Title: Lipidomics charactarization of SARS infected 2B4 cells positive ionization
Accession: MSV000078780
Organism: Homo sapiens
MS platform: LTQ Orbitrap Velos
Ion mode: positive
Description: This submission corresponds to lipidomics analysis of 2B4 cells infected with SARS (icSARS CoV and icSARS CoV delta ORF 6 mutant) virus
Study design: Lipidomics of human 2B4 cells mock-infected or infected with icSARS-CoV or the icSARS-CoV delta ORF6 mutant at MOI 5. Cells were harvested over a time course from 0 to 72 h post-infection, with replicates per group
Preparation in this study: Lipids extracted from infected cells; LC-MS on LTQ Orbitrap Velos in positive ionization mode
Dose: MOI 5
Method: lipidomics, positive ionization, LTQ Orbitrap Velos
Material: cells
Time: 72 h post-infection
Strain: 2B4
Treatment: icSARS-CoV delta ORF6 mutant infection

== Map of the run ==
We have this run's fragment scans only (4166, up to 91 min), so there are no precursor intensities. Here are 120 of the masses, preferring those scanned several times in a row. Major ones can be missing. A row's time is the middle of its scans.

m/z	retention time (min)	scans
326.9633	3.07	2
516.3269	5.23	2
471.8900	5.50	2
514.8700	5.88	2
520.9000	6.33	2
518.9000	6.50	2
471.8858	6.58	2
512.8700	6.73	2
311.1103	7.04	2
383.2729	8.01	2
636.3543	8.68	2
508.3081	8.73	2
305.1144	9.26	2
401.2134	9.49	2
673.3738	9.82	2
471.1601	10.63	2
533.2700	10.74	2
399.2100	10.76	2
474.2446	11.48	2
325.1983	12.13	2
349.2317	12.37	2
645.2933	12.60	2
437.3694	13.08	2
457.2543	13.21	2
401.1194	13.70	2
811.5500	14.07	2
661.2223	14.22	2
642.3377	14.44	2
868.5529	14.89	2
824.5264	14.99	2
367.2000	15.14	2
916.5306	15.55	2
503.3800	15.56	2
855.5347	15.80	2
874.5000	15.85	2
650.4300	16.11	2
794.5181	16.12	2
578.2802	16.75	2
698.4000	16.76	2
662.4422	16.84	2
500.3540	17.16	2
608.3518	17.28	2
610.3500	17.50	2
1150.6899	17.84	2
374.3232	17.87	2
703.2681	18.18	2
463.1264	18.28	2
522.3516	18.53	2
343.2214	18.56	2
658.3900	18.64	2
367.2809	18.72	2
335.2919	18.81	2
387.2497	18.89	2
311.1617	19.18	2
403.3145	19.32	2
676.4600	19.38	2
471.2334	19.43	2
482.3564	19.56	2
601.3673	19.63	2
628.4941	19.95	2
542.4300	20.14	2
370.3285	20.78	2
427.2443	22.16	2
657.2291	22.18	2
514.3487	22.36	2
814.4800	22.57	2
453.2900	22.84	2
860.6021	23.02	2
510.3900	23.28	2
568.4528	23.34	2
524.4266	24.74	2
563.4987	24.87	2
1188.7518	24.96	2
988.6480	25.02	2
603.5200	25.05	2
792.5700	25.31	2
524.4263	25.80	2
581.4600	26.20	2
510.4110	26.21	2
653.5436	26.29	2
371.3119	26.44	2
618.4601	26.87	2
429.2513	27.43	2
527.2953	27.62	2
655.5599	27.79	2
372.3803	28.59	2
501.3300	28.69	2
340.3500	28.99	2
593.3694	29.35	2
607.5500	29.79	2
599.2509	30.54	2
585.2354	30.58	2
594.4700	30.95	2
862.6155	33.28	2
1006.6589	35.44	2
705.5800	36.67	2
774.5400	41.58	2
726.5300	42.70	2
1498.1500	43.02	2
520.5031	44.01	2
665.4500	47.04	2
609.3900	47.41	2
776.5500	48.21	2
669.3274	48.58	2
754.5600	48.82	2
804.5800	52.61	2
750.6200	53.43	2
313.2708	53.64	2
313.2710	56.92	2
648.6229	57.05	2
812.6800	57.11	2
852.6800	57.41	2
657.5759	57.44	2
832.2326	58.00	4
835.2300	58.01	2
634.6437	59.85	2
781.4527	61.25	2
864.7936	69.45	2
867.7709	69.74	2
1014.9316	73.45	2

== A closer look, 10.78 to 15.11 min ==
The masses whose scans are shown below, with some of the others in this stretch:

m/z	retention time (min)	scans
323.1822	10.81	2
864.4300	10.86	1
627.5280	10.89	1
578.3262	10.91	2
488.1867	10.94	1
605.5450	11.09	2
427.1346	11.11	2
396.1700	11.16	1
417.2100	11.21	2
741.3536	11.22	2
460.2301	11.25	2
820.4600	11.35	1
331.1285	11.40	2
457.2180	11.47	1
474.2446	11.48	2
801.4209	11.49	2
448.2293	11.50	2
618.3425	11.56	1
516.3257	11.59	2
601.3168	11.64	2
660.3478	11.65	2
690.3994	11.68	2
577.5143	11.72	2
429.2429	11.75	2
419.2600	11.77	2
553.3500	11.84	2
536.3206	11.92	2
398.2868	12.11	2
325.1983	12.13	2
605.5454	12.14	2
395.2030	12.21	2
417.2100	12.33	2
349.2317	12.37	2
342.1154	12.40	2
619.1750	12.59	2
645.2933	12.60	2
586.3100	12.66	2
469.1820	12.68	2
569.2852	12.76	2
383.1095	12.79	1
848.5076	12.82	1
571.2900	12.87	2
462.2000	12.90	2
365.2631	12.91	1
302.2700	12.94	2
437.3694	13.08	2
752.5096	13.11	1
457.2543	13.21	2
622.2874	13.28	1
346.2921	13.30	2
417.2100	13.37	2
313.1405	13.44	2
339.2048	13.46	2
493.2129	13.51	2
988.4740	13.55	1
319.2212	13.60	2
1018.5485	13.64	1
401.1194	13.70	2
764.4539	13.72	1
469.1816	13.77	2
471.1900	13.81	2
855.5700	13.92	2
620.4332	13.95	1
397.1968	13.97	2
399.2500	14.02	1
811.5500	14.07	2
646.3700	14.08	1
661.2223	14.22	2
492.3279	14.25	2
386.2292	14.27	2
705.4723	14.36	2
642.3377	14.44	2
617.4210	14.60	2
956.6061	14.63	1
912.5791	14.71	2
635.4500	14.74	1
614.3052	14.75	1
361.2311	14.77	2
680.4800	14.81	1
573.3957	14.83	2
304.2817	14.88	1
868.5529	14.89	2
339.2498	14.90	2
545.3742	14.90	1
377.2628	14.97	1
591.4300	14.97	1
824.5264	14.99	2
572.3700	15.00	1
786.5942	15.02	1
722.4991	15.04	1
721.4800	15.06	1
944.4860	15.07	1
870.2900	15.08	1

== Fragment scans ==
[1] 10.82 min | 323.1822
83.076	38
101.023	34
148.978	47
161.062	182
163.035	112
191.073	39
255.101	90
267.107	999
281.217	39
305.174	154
Tentative composition C18H27O5+. Some main peaks are unassigned, so the spectrum may be mixed.

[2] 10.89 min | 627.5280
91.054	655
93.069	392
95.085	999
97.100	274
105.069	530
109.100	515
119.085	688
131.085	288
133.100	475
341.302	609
Likely formula C41H72O5 ([M+H-H2O]+, ion C41H71O4+). Class: Glycerolipids.
Peaks: 91.054 = C7H7+ | 93.069 = C7H9+ | 95.085 = C7H11+ | 97.100 = C7H13+ | 105.069 = C8H9+ | 109.100 = C8H13+ | 119.085 = C9H11+ | 131.085 = C10H11+ | 133.100 = C10H13+ | 341.302 = C21H41O3+

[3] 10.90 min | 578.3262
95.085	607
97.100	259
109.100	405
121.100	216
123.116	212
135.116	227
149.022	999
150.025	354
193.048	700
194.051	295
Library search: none. No confident formula. Fragments with one fitting formula: 135.116 C10H15+, 123.116 C9H15+, 121.100 C9H13+, 109.100 C8H13+, 97.100 C7H13+, 95.085 C7H11+.

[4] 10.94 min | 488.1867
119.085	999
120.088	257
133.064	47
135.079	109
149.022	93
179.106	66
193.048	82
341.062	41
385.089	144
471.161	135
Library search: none. Tentative formulas, best first: C17H34N3O11S+ 0.29. Precursor loses NH3 to 471.161. Fragments with one fitting formula: 135.079 C9H11O+, 119.085 C9H11+.

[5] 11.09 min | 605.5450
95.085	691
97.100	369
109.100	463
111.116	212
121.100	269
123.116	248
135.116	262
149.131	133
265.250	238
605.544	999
Likely formula C39H74O5 ([M+H-H2O]+, ion C39H73O4+). Class: Glycerolipids.
Peaks: 95.085 = C7H11+ | 97.100 = C7H13+ | 109.100 = C8H13+ | 111.116 = C8H15+ | 121.100 = C9H13+ | 123.116 = C9H15+ | 135.116 = C10H15+ | 149.131 = C11H17+ | 265.250 = C18H33O+ | 605.544 = precursor

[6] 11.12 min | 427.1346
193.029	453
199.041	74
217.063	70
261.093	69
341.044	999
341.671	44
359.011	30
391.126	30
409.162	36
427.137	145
Tentative composition C23H23O8+. A better scan would help confirm this. Some main peaks are unassigned, so the spectrum may be mixed.

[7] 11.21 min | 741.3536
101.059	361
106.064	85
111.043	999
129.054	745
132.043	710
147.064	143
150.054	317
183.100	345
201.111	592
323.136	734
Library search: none. No confident formula. Fragments with one fitting formula: 129.054 C6H9O3+, 111.043 C6H7O2+, 106.064 C7H8N+, 101.059 C5H9O2+.

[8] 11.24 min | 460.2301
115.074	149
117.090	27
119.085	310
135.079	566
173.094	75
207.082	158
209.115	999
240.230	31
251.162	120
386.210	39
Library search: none. No confident formula. Fragments with one fitting formula: 135.079 C9H11O+, 119.085 C9H11+, 115.074 C6H11O2+.

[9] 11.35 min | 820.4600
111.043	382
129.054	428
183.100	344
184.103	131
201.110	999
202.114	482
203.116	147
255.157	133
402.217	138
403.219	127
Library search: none. No confident formula. Fragments with one fitting formula: 129.054 C6H9O3+, 111.043 C6H7O2+.

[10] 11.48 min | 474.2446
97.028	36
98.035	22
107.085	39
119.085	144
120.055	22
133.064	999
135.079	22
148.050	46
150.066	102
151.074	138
Tentative composition C26H36NO7+. A better scan would help confirm this.
Peaks: 119.085 = C9H11+ | 133.064 = C9H9O+ | 150.066 = C9H10O2+• | 151.074 = C9H11O2+

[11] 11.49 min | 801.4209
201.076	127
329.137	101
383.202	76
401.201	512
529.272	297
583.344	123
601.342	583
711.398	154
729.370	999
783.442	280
Tentative composition C40H65O16+. A better scan would help confirm this.

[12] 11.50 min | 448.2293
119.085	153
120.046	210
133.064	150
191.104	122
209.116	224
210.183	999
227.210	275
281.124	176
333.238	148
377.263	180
Tentative composition C24H34NO7+.
Peaks: 119.085 = C9H11+ | 133.064 = C9H9O+ | 191.104 = C12H15O2+ | 209.116 = C12H17O3+ | 210.183 = C13H24NO+ | 281.124 = C14H19NO5+•

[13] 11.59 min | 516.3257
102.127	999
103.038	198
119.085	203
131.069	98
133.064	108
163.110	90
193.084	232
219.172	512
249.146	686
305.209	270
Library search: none. Tentative formulas, best first: C30H46NO6+ 0.24. Fragments with one fitting formula: 131.069 C6H11O3+, 119.085 C9H11+, 103.038 C4H7O3+, 102.127 C6H16N+.

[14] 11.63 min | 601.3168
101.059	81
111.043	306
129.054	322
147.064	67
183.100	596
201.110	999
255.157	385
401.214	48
Likely (AA-BD)3 cyclic, O=C1CCCCC(=O)OCCCCOC(=O)CCCCC(=O)OCCCCOC(=O)CCCCC(=O)OCCCCO1 or a close isomer (C30H48O12, [M+H]+). Class: Carboxylic acids and derivatives.
Candidates for C30H48O12 [M+H]+, with the chance of each: (AA-BD)3 cyclic, O=C1CCCCC(=O)OCCCCOC(=O)CCCCC(=O)OCCCCOC(=O)CCCCC(=O)OCCCCO1: 0.40 | none of these: 0.60
Peaks: 101.059 = C5H9O2+ | 111.043 = C6H7O2+ | 129.054 = C6H9O3+ | 147.064 = C6H11O4+ | 183.100 = C10H15O3+ | 201.110 = C10H17O4+ | 255.157 = C14H23O4+ | 401.214 = C20H33O8+

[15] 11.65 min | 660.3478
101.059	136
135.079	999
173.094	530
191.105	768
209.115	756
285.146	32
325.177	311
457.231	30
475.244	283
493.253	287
[M+NH4]+ of C39H46O8, probably CC(C)(c1ccc(OCC(O)CO)cc1)c1ccc(OCC(O)COc2ccc(C(C)(C)c3ccc(OCC4CO4)cc3)cc2)cc1. Class: Benzene and substituted derivatives.
Candidates for C39H46O8 [M+NH4]+, with the chance of each: CC(C)(c1ccc(OCC(O)CO)cc1)c1ccc(OCC(O)COc2ccc(C(C)(C)c3ccc(OCC4CO4)cc3)cc2)cc1: 0.77 | none of these: 0.23
Peaks: 101.059 = C5H9O2+ | 135.079 = C9H11O+ | 173.094 = C12H13O+ | 191.105 = C12H15O2+ | 209.115 = C12H17O3+ | 325.177 = C21H25O3+ | 475.244 = C30H35O5+ | 493.253 = C30H37O6+

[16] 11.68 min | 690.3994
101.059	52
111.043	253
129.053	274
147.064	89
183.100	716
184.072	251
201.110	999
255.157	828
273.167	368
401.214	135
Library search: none. Tentative formulas, best first: C34H60NO13+ 0.65. The first would be C34H56O13 as [M+NH4]+. Under C34H60NO13+: assigned product ions: 401.214 C20H33O8+, 273.167 C14H25O5+, 255.157 C14H23O4+, 201.110 C10H17O4+, 183.100 C10H15O3+, 147.064 C6H11O4+, 129.053 C6H9O3+, 111.043 C6H7O2+, 101.059 C5H9O2+.

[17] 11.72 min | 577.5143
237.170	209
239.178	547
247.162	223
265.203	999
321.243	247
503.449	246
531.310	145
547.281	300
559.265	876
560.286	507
Composition C37H69O4+; not identified further. A better scan would help confirm this.

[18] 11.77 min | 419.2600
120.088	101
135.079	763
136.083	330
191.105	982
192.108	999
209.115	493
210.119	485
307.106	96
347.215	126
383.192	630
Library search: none. No confident formula. Fragments with one fitting formula: 135.079 C9H11O+.

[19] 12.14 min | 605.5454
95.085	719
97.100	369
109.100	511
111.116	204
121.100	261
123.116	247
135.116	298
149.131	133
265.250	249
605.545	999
Likely formula C39H74O5 ([M+H-H2O]+, ion C39H73O4+). Class: Glycerolipids.
Peaks: 95.085 = C7H11+ | 97.100 = C7H13+ | 109.100 = C8H13+ | 111.116 = C8H15+ | 121.100 = C9H13+ | 123.116 = C9H15+ | 135.116 = C10H15+ | 149.131 = C11H17+ | 265.250 = C18H33O+ | 605.545 = precursor

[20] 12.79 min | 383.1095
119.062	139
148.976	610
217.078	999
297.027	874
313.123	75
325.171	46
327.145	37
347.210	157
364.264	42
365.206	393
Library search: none. No confident formula.

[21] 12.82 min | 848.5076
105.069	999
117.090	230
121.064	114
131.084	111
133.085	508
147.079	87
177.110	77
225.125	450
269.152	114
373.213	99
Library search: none. No confident formula. Fragments with one fitting formula: 133.085 C6H13O3+, 131.084 C10H11+, 121.064 C8H9O+, 117.090 C6H13O2+, 105.069 C8H9+. Often a marker: 133.085 (polyethylene glycol unit); isomers are possible.

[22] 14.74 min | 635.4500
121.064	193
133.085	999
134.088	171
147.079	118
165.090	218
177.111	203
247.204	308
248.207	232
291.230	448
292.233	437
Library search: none. No confident formula. Fragments with one fitting formula: 133.085 C6H13O3+, 121.064 C8H9O+. Often a marker: 133.085 (polyethylene glycol unit); isomers are possible.

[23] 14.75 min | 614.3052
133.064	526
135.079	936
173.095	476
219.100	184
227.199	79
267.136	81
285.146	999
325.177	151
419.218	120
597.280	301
[M+NH4]+ of C37H40O7; a weak lead is CC(C)(c1ccc(OCC(O)COc2ccc(Cc3ccc(OCC4CO4)cc3)cc2)cc1)c1ccc(OCC2CO2)cc1 or something close to it.
Peaks: 133.064 = C9H9O+ | 135.079 = C9H11O+ | 173.095 = C12H13O+ | 219.100 = C13H15O3+ | 227.199 = C14H27O2+ | 267.136 = C18H19O2+ | 285.146 = C18H21O3+ | 325.177 = C21H25O3+ | 419.218 = C27H31O4+ | 597.280 = C37H41O7+ loss of NH3

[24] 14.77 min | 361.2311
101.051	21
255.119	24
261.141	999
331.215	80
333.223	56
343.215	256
Tentative composition C20H34NaO4+. This ion alone may not settle the call. Some main peaks are unassigned, so the spectrum may be mixed.

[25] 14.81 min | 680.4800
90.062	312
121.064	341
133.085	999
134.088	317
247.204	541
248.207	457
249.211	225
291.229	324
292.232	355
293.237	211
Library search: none. No confident formula. Fragments with one fitting formula: 133.085 C6H13O3+, 121.064 C8H9O+. Often a marker: 133.085 (polyethylene glycol unit); isomers are possible.

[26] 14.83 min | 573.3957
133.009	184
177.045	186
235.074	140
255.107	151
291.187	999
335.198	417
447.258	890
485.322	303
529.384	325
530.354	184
Tentative composition C31H57O9+. A better scan would help confirm this. Some main peaks are unassigned, so the spectrum may be mixed.

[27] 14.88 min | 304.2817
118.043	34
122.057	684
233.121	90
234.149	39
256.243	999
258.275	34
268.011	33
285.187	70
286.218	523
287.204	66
Tentative composition C17H38NO3+. A better scan would help confirm this.

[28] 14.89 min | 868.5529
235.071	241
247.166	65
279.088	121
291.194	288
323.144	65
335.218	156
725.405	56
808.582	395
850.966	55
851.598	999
Composition C43H82NO16+; not identified further. A better scan would help confirm this. Some main peaks are unassigned, so the spectrum may be mixed.

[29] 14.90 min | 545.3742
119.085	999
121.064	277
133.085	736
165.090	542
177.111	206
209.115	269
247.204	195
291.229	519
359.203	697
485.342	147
Likely formula C28H49NO8 ([M+NH4]+, ion C28H53N2O8+).
Candidates for C28H49NO8 [M+NH4]+, with the chance of each: CCCCCCCCCc1ccc(OCCOCCOCCOCCOCCOCCOC(N)=O)cc1 (in silico): 0.16 | none of these: 0.84
Peaks: 119.085 = C9H11+ | 121.064 = C8H9O+ | 165.090 = C10H13O2+ | 209.115 = C12H17O3+ | 247.204 = C17H27O+ | 291.229 = C19H31O2+ | 359.203 = C18H31O7+

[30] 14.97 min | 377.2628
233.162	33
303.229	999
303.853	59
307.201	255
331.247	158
Tentative composition C21H38NaO4+. A better scan would help confirm this.
Peaks: 303.229 = C20H31O2+

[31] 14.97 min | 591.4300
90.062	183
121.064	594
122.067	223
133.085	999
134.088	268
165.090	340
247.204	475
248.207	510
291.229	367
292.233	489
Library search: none. No confident formula. Fragments with one fitting formula: 133.085 C6H13O3+, 121.064 C8H9O+. Often a marker: 133.085 (polyethylene glycol unit); isomers are possible.

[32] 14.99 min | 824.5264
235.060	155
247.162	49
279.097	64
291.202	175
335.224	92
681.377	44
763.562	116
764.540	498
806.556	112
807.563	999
Composition C41H78NO15+; not identified further. A better scan would help confirm this. Some main peaks are unassigned, so the spectrum may be mixed.

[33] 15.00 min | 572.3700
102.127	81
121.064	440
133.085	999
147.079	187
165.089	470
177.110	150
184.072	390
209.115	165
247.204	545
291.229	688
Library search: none. No confident formula. Fragments with one fitting formula: 133.085 C6H13O3+, 121.064 C8H9O+, 102.127 C6H16N+. Often a marker: 133.085 (polyethylene glycol unit); isomers are possible.

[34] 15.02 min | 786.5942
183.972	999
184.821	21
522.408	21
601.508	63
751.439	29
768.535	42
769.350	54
Tentative composition C44H85NO8P+. Some main peaks are unassigned, so the spectrum may be mixed.

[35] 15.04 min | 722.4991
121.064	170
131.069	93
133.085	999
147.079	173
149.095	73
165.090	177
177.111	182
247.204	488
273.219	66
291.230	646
[M+NH4]+ of C37H68O12; a weak lead is CCCCCCCCCc1ccc(OCCOCCOCCOCCOCCOCCOCCOCCOCCOCCOCCO)cc1 or something close to it. Class: Phenol ethers.
Candidates for C37H68O12 [M+NH4]+, with the chance of each: CCCCCCCCCc1ccc(OCCOCCOCCOCCOCCOCCOCCOCCOCCOCCOCCO)cc1: 0.39 | CCCCCCC(C)(C)c1ccc(OCCOCCOCCOCCOCCOCCOCCOCCOCCOCCOCCO)cc1: 0.05 | CCC(C)CCC(CC)c1ccc(OCCOCCOCCOCCOCCOCCOCCOCCOCCOCCOCCO)cc1: 0.05 | CCCCCC(C)(CC)c1ccc(OCCOCCOCCOCCOCCOCCOCCOCCOCCOCCOCCO)cc1: 0.04 | none of these: 0.47
Peaks: 121.064 = C8H9O+ | 131.069 = C6H11O3+ | 133.085 = C6H13O3+ | 147.079 = C10H11O+ | 149.095 = C10H13O+ | 165.090 = C10H13O2+ | 177.111 = C8H17O4+ | 247.204 = C17H27O+ | 273.219 = C19H29O+ | 291.230 = C19H31O2+

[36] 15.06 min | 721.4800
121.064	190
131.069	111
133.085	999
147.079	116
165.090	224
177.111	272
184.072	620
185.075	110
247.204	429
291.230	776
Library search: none. No confident formula. Fragments with one fitting formula: 133.085 C6H13O3+, 131.069 C6H11O3+, 121.064 C8H9O+. Often a marker: 133.085 (polyethylene glycol unit); isomers are possible.

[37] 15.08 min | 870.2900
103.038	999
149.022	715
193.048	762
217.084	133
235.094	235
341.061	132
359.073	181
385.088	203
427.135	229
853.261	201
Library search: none. No confident formula. Fragments with one fitting formula: 103.038 C4H7O3+.

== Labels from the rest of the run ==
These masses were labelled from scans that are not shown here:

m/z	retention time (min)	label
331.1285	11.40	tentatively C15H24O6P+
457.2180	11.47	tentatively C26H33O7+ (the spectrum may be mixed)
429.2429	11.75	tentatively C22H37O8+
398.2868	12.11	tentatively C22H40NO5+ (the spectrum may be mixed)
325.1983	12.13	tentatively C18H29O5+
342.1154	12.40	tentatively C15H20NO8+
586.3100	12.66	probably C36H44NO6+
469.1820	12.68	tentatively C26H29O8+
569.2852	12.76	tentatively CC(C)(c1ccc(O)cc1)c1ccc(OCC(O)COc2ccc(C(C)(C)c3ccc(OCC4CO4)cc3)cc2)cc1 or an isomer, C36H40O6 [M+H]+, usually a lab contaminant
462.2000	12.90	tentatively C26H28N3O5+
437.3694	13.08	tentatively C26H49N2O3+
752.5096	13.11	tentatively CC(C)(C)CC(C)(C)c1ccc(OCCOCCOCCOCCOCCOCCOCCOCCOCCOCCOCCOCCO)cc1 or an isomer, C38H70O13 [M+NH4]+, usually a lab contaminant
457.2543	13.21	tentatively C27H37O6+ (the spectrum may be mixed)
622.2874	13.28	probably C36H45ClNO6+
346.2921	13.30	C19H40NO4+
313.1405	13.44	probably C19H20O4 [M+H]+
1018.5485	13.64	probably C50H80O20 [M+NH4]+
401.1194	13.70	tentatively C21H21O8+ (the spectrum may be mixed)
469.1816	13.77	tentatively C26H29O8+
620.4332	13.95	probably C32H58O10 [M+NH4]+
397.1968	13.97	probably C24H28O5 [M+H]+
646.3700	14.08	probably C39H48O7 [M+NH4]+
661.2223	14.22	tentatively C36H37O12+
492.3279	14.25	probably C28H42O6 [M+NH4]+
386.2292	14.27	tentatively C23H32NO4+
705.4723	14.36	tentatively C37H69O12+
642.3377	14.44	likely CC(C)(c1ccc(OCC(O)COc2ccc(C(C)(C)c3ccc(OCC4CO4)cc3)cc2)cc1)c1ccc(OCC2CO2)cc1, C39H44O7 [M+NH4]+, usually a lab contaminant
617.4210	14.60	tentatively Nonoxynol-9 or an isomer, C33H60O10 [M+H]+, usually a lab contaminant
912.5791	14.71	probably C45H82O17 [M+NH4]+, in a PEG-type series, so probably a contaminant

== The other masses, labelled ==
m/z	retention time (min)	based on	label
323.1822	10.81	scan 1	tentatively C18H27O5+ (the spectrum may be mixed)
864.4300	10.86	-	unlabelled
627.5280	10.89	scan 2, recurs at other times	probably C41H72O5 [M+H-H2O]+ (perhaps background, or a peak's tail)
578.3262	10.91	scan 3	unlabelled
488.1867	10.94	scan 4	unlabelled
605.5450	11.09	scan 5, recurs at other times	probably C39H74O5 [M+H-H2O]+ (perhaps background, or a peak's tail)
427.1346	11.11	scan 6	tentatively C23H23O8+ (the spectrum may be mixed)
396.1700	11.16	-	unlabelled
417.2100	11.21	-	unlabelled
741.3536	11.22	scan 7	unlabelled
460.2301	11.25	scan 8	unlabelled
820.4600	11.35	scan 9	unlabelled
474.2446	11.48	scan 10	tentatively C26H36NO7+
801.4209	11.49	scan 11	tentatively C40H65O16+
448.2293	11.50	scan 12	tentatively C24H34NO7+
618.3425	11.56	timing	probably [M+NH4]+ of the molecule that gives 601.3168 (likely (AA-BD)3 cyclic or an isomer), usually a lab contaminant
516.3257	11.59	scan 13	unlabelled
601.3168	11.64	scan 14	likely (AA-BD)3 cyclic or an isomer, C30H48O12 [M+H]+, usually a lab contaminant
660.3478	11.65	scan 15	likely CC(C)(c1ccc(OCC(O)CO)cc1)c1ccc(OCC(O)COc2ccc(C(C)(C)c3ccc(OCC4CO4)cc3)cc2)cc1, C39H46O8 [M+NH4]+, usually a lab contaminant
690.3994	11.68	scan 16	unlabelled
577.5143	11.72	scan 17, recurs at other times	probably C37H69O4+ (perhaps background, or a peak's tail)
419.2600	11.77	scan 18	unlabelled
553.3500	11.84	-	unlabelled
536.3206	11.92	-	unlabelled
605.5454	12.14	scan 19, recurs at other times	probably C39H74O5 [M+H-H2O]+ (perhaps background, or a peak's tail)
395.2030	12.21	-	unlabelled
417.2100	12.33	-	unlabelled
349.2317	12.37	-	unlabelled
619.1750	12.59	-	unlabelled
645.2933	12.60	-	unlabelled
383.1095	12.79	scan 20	unlabelled
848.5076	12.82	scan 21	unlabelled
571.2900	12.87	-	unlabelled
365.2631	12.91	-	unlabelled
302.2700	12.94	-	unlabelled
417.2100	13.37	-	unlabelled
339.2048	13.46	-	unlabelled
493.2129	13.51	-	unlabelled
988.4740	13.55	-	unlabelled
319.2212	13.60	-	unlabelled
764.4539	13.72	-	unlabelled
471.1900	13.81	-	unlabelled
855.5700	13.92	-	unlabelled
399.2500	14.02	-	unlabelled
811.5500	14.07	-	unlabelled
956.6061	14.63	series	probably an ethoxylated polymer, in a series with steps of C2H4O
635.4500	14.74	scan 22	unlabelled
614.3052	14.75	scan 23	tentatively CC(C)(c1ccc(OCC(O)COc2ccc(Cc3ccc(OCC4CO4)cc3)cc2)cc1)c1ccc(OCC2CO2)cc1 or an isomer, C37H40O7 [M+NH4]+
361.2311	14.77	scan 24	tentatively C20H34NaO4+ (the spectrum may be mixed)
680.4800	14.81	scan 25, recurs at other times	unlabelled (perhaps background, or a peak's tail)
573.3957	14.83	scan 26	tentatively C31H57O9+ (the spectrum may be mixed)
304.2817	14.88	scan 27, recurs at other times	tentatively C17H38NO3+ (perhaps background, or a peak's tail)
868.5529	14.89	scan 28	probably C43H82NO16+ (the spectrum may be mixed), in a PEG-type series, so probably a contaminant
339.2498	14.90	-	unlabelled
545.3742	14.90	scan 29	probably C28H49NO8 [M+NH4]+
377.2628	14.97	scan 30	tentatively C21H38NaO4+
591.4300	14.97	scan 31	unlabelled
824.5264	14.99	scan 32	probably C41H78NO15+ (the spectrum may be mixed), in a PEG-type series, so probably a contaminant
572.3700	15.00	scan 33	unlabelled
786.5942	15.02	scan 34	tentatively C44H85NO8P+ (the spectrum may be mixed)
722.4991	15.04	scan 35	tentatively CCCCCCCCCc1ccc(OCCOCCOCCOCCOCCOCCOCCOCCOCCOCCOCCO)cc1 or an isomer, C37H68O12 [M+NH4]+, usually a lab contaminant
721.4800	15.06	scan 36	unlabelled
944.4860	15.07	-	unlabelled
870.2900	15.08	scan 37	unlabelled

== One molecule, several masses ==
- At 11.64 min, 2 masses probably come from one molecule, likely (AA-BD)3 cyclic or an isomer (C30H48O12), usually a lab contaminant: 601.3168 [M+H]+ and 618.3425 [M+NH4]+.